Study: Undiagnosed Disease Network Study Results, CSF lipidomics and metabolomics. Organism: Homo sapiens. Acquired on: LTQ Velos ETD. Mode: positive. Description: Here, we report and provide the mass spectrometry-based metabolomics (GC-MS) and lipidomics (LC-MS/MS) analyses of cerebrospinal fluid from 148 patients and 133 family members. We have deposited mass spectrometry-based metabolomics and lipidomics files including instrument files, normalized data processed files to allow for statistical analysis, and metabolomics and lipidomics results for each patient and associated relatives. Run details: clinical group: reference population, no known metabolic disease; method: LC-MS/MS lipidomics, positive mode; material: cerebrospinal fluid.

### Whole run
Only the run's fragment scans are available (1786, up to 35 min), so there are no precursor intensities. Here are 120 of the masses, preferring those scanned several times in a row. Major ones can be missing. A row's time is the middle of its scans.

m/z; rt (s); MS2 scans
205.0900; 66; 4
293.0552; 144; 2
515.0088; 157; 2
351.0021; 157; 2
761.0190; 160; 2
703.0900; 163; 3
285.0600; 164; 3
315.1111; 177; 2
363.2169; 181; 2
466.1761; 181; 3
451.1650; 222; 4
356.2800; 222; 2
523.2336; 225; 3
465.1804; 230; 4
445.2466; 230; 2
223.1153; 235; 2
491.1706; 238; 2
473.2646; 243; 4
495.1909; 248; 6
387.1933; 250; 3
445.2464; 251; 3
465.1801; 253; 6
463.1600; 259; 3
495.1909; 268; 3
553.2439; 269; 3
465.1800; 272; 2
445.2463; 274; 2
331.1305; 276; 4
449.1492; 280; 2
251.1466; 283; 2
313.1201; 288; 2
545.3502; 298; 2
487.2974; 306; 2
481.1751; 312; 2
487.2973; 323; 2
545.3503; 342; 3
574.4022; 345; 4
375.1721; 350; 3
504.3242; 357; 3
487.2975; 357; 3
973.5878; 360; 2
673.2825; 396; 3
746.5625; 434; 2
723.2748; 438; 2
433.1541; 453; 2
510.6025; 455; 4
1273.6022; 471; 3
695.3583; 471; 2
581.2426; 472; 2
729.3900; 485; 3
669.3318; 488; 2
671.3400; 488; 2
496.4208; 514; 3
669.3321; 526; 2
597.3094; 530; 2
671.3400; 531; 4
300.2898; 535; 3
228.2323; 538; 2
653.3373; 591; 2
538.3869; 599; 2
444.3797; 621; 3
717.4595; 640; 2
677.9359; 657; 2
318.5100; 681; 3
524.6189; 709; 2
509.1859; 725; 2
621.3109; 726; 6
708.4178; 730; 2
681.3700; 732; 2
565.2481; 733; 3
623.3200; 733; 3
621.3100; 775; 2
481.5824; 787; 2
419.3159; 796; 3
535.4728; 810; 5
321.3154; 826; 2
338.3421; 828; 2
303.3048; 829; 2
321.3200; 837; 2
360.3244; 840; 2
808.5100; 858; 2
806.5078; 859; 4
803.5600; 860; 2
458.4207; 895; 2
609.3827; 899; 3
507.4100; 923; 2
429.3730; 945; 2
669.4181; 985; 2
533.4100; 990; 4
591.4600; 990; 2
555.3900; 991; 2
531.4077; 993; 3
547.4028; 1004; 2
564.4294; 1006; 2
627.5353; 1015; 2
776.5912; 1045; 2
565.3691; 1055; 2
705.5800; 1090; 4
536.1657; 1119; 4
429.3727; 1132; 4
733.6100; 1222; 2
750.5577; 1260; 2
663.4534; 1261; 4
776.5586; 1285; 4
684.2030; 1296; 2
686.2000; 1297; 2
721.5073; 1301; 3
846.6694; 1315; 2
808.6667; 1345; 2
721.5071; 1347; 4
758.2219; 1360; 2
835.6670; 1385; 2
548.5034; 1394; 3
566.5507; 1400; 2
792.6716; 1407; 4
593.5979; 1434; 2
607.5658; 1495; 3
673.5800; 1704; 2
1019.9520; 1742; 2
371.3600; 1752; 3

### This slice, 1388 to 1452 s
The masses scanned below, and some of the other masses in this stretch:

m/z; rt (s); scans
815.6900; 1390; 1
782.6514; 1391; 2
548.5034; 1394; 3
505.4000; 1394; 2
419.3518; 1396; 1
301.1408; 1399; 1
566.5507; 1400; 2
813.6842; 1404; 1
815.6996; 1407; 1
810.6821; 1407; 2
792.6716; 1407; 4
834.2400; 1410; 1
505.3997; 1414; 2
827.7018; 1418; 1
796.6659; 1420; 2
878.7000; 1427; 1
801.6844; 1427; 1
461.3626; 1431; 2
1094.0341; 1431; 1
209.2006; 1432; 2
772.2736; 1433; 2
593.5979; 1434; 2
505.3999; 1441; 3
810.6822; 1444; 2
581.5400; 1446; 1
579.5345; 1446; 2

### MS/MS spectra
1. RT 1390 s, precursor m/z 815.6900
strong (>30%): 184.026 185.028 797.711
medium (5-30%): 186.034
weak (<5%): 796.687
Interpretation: Ion formula probably C47H94N2O6P+. The selected precursor is its M+2 isotope peak.

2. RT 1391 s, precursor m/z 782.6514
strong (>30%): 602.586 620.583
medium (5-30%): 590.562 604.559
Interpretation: Likely formula C46H87NO8 ([M+H]+, ion C46H88NO8+). (p = 0.92). Class: Sphingolipids. A better scan would help confirm this.
Peak formulas, by exact mass: 604.559 = C43H72O+•; 602.586 = C40H76NO2+ loss of C6H12O6

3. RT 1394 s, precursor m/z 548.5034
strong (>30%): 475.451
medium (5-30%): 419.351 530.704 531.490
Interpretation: [M+NH4]+ of C35H62O3; probably Irganox 1076, CCCCCCCCCCCCCCCCCCOC(=O)CCc1cc(C(C)(C)C)c(O)c(C(C)(C)C)c1 or a near isomer. (p = 0.78). Class: Fatty Acyls. A better scan would help confirm this.
Peak formulas, by exact mass: 475.451 = C32H59O2+ loss of C3H7NO

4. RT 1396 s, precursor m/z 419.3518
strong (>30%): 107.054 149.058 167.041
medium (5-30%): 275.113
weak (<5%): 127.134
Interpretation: Ion formula probably C27H47O3+. A better scan would help confirm this. Much of the strong signal is not assigned to this ion.

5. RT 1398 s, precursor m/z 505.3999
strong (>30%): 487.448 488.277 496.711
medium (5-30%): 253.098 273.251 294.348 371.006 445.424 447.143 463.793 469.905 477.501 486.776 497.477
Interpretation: Ion formula probably C30H53N2O4+. A better scan would help confirm this. Much of the strong signal is not assigned to this ion.

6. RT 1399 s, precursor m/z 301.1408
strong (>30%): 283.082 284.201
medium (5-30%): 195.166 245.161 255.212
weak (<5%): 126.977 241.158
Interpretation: Ion formula probably C16H22NaO4+. A better scan would help confirm this.

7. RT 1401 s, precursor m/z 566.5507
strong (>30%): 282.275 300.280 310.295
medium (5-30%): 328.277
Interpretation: Composition C36H72NO3+; not identified further. A better scan would help confirm this. Much of the strong signal is not assigned to this ion.

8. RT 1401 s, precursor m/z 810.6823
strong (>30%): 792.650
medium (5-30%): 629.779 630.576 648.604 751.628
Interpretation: Composition C48H92NO8+; not identified further. (p = 0.95). Class: Sphingolipids. A better scan would help confirm this.
Peak formulas, by exact mass: 792.650 = C48H88O8+•; 630.576 = C45H74O+•

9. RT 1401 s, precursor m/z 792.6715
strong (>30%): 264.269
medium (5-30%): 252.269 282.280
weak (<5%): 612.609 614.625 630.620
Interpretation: Probably HexCer 42:2;O2, C48H91NO8, as [M+H-H2O]+. (p = 0.73).
Peak formulas, by exact mass: 614.625 = C42H80NO+ loss of C6H10O6; 282.280 = C18H36NO+; 264.269 = C18H34N+; 252.269 = C17H34N+

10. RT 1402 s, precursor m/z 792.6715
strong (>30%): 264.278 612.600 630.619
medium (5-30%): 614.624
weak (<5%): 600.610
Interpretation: Ion formula probably C48H90NO7+.

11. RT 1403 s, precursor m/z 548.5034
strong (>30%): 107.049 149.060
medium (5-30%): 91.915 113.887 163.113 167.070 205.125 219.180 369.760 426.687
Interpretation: [M+NH4]+ of C35H62O3; probably Irganox 1076, CCCCCCCCCCCCCCCCCCOC(=O)CCc1cc(C(C)(C)C)c(O)c(C(C)(C)C)c1 or a near isomer. (p = 0.81). Class: Fatty Acyls.
Peak formulas, by exact mass: 167.070 = C9H11O3+; 149.060 = C9H9O2+; 107.049 = C7H7O+

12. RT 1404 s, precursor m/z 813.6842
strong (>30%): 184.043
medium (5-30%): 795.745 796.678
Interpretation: Probably SM 42:2;O2, C47H93N2O6P, as [M+H]+. A better scan would help confirm this. (p = 0.83)

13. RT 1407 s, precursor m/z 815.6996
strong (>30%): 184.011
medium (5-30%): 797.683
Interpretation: Ion formula probably C47H96N2O6P+. A better scan would help confirm this.

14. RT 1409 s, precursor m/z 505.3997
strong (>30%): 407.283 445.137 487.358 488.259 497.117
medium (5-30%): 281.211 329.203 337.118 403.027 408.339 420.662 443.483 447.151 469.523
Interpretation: Ion formula probably C30H53N2O4+. A better scan would help confirm this. Much of the strong signal is not assigned to this ion.

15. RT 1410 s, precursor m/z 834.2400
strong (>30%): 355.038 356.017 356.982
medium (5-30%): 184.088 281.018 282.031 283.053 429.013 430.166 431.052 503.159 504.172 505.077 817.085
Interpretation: Likely siloxane background ion. A better scan would help confirm this. (p = 0.93)

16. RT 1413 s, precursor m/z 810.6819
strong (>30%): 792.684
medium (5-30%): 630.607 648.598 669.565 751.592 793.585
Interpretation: Ion formula probably C48H92NO8+. Much of the strong signal is not assigned to this ion.

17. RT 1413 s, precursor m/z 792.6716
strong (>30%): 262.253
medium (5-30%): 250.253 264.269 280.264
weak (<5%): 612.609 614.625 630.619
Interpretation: Tentatively the lipid HexCer 42:2;O2 (C48H91NO8, [M+H-H2O]+). (p = 0.61).
Peak formulas, by exact mass: 614.625 = C42H80NO+ loss of C6H10O6; 280.264 = C18H34NO+; 264.269 = C18H34N+; 262.253 = C18H32N+; 250.253 = C17H32N+

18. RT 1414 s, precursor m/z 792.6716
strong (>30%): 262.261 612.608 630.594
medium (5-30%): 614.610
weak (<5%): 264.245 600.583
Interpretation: Tentatively the lipid HexCer 42:2;O2 (C48H91NO8, [M+H-H2O]+). A better scan would help confirm this. (p = 0.56).
Peak formulas, by exact mass: 630.594 = C42H78O3+•; 612.608 = C42H78NO+ loss of C6H12O6

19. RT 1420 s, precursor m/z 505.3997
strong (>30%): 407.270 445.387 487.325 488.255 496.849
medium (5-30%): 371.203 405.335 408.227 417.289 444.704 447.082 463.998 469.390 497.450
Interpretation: Ion formula probably C30H53N2O4+. A better scan would help confirm this.

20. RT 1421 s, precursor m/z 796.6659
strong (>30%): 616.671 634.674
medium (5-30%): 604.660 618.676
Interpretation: Composition C47H90NO8+; not identified further. A better scan would help confirm this.

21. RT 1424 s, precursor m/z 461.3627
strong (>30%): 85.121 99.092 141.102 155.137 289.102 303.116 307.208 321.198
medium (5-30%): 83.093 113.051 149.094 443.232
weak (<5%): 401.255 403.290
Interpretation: Fragments with one fitting formula: 141.102 C7H13N2O+, 99.092 C5H11N2+. No formula scored well. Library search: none.

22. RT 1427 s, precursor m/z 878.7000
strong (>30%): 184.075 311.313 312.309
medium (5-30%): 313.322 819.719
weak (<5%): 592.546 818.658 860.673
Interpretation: Probably PC O-44:5, C52H96NO7P, as [M+H]+. Much of the strong signal is not assigned to this ion.

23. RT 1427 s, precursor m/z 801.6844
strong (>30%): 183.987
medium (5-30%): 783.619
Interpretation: Ion formula probably C46H94N2O6P+.

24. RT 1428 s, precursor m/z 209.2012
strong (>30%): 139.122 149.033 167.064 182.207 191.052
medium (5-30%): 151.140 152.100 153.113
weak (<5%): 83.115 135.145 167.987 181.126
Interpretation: Composition C13H25N2+; not identified further. A better scan would help confirm this. Much of the strong signal is not assigned to this ion.

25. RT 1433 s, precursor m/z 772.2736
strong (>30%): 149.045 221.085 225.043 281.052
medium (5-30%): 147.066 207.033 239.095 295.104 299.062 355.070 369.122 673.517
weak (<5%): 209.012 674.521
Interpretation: Fragments with one fitting formula: 149.045 C5H9O5+, 147.066 C6H11O4+. No formula scored well. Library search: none.

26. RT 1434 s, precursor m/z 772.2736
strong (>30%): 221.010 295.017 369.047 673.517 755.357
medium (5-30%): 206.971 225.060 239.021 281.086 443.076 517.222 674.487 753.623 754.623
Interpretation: Likely siloxane background ion. A better scan would help confirm this. (p = 0.93)

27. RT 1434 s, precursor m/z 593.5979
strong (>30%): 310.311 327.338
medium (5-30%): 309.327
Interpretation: [M+H]+ of C38H76N2O2; probably CCCCCCCCCCCCCCCCCC(=O)NCCNC(=O)CCCCCCCCCCCCCCCCC or a near isomer. (p = 0.75). Class: Fatty Acyls.
Peak formulas, by exact mass: 327.338 = C20H43N2O+; 310.311 = C20H40NO+; 309.327 = C20H41N2+

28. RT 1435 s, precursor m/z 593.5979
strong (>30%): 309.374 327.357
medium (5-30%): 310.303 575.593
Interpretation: Ion formula probably C38H77N2O2+. A better scan would help confirm this. Much of the strong signal is not assigned to this ion.

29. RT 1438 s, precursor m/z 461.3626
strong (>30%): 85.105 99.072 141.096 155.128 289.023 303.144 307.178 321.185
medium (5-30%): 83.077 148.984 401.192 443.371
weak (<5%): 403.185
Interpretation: Composition C29H49O4+; not identified further. A better scan would help confirm this. Much of the strong signal is not assigned to this ion.

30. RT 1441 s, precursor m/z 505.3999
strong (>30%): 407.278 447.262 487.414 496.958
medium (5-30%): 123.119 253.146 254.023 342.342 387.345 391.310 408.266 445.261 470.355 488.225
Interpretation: Ion formula probably C30H53N2O4+. A better scan would help confirm this. Much of the strong signal is not assigned to this ion.

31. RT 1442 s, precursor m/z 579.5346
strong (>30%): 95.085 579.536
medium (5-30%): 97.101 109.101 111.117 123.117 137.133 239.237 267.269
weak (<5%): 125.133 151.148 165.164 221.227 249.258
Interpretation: Ion formula probably C37H71O4+.
Peak formulas, by exact mass: 579.536 = C37H71O4+ (precursor); 267.269 = C18H35O+; 249.258 = C18H33+; 239.237 = C16H31O+; 221.227 = C16H29+; 165.164 = C12H21+; 151.148 = C11H19+; 137.133 = C10H17+; 125.133 = C9H17+; 123.117 = C9H15+; 111.117 = C8H15+; 109.101 = C8H13+; 97.101 = C7H13+; 95.085 = C7H11+

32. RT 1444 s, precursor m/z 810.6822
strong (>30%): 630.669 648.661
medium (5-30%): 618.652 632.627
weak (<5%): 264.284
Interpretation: Composition C48H92NO8+; not identified further. (p = 0.98). Class: Sphingolipids. A better scan would help confirm this.
Peak formulas, by exact mass: 632.627 = C46H80+•

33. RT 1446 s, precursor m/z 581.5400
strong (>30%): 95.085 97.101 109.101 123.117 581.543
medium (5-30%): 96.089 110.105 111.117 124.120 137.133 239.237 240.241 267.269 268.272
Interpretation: Fragments with one fitting formula: 137.133 C10H17+, 123.117 C9H15+, 111.117 C8H15+, 109.101 C8H13+, 97.101 C7H13+, 95.085 C7H11+. Tentative formulas, best first: C39H69N2O+ 0.10. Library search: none.

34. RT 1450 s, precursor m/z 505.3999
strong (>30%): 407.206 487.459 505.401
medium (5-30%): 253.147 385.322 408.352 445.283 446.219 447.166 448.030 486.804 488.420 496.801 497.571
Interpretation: Ion formula probably C30H53N2O4+. A better scan would help confirm this. Much of the strong signal is not assigned to this ion.

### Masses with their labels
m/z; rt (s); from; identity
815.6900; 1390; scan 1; perhaps an isotope peak of C47H94N2O6P+
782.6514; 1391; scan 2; probably C46H87NO8 [M+H]+
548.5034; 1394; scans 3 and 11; likely Irganox 1076 or an isomer, C35H62O3 [M+NH4]+, usually a lab contaminant
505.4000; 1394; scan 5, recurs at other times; tentatively C30H53N2O4+ (the spectrum may be mixed) (perhaps background, or a peak's tail)
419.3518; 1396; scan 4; tentatively C27H47O3+ (the spectrum may be mixed)
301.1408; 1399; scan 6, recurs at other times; tentatively C16H22NaO4+ (perhaps background, or a peak's tail)
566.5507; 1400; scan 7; probably C36H72NO3+ (the spectrum may be mixed)
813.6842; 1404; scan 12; likely SM 42:2;O2, C47H93N2O6P [M+H]+
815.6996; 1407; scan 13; tentatively C47H96N2O6P+
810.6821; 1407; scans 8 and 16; probably C48H92NO8+
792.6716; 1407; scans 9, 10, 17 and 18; likely HexCer 42:2;O2, C48H91NO8 [M+H-H2O]+
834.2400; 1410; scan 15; probably a siloxane background ion
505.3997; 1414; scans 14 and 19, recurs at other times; tentatively C30H53N2O4+ (the spectrum may be mixed) (perhaps background, or a peak's tail)
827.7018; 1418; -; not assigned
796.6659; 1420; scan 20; probably C47H90NO8+
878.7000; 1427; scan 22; likely PC O-44:5, C52H96NO7P [M+H]+ (the spectrum may be mixed)
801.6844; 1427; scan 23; tentatively C46H94N2O6P+
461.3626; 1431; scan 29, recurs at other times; probably C29H49O4+ (the spectrum may be mixed) (perhaps background, or a peak's tail)
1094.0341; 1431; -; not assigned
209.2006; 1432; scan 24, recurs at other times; probably C13H25N2+ (the spectrum may be mixed) (perhaps background, or a peak's tail)
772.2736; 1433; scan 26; probably a siloxane background ion
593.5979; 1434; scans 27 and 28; likely CCCCCCCCCCCCCCCCCC(=O)NCCNC(=O)CCCCCCCCCCCCCCCCC or an isomer, C38H76N2O2 [M+H]+, usually a lab contaminant
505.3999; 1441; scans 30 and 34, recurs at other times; tentatively C30H53N2O4+ (the spectrum may be mixed) (perhaps background, or a peak's tail)
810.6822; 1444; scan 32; probably C48H92NO8+
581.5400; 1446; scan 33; not assigned
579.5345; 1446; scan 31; tentatively C37H71O4+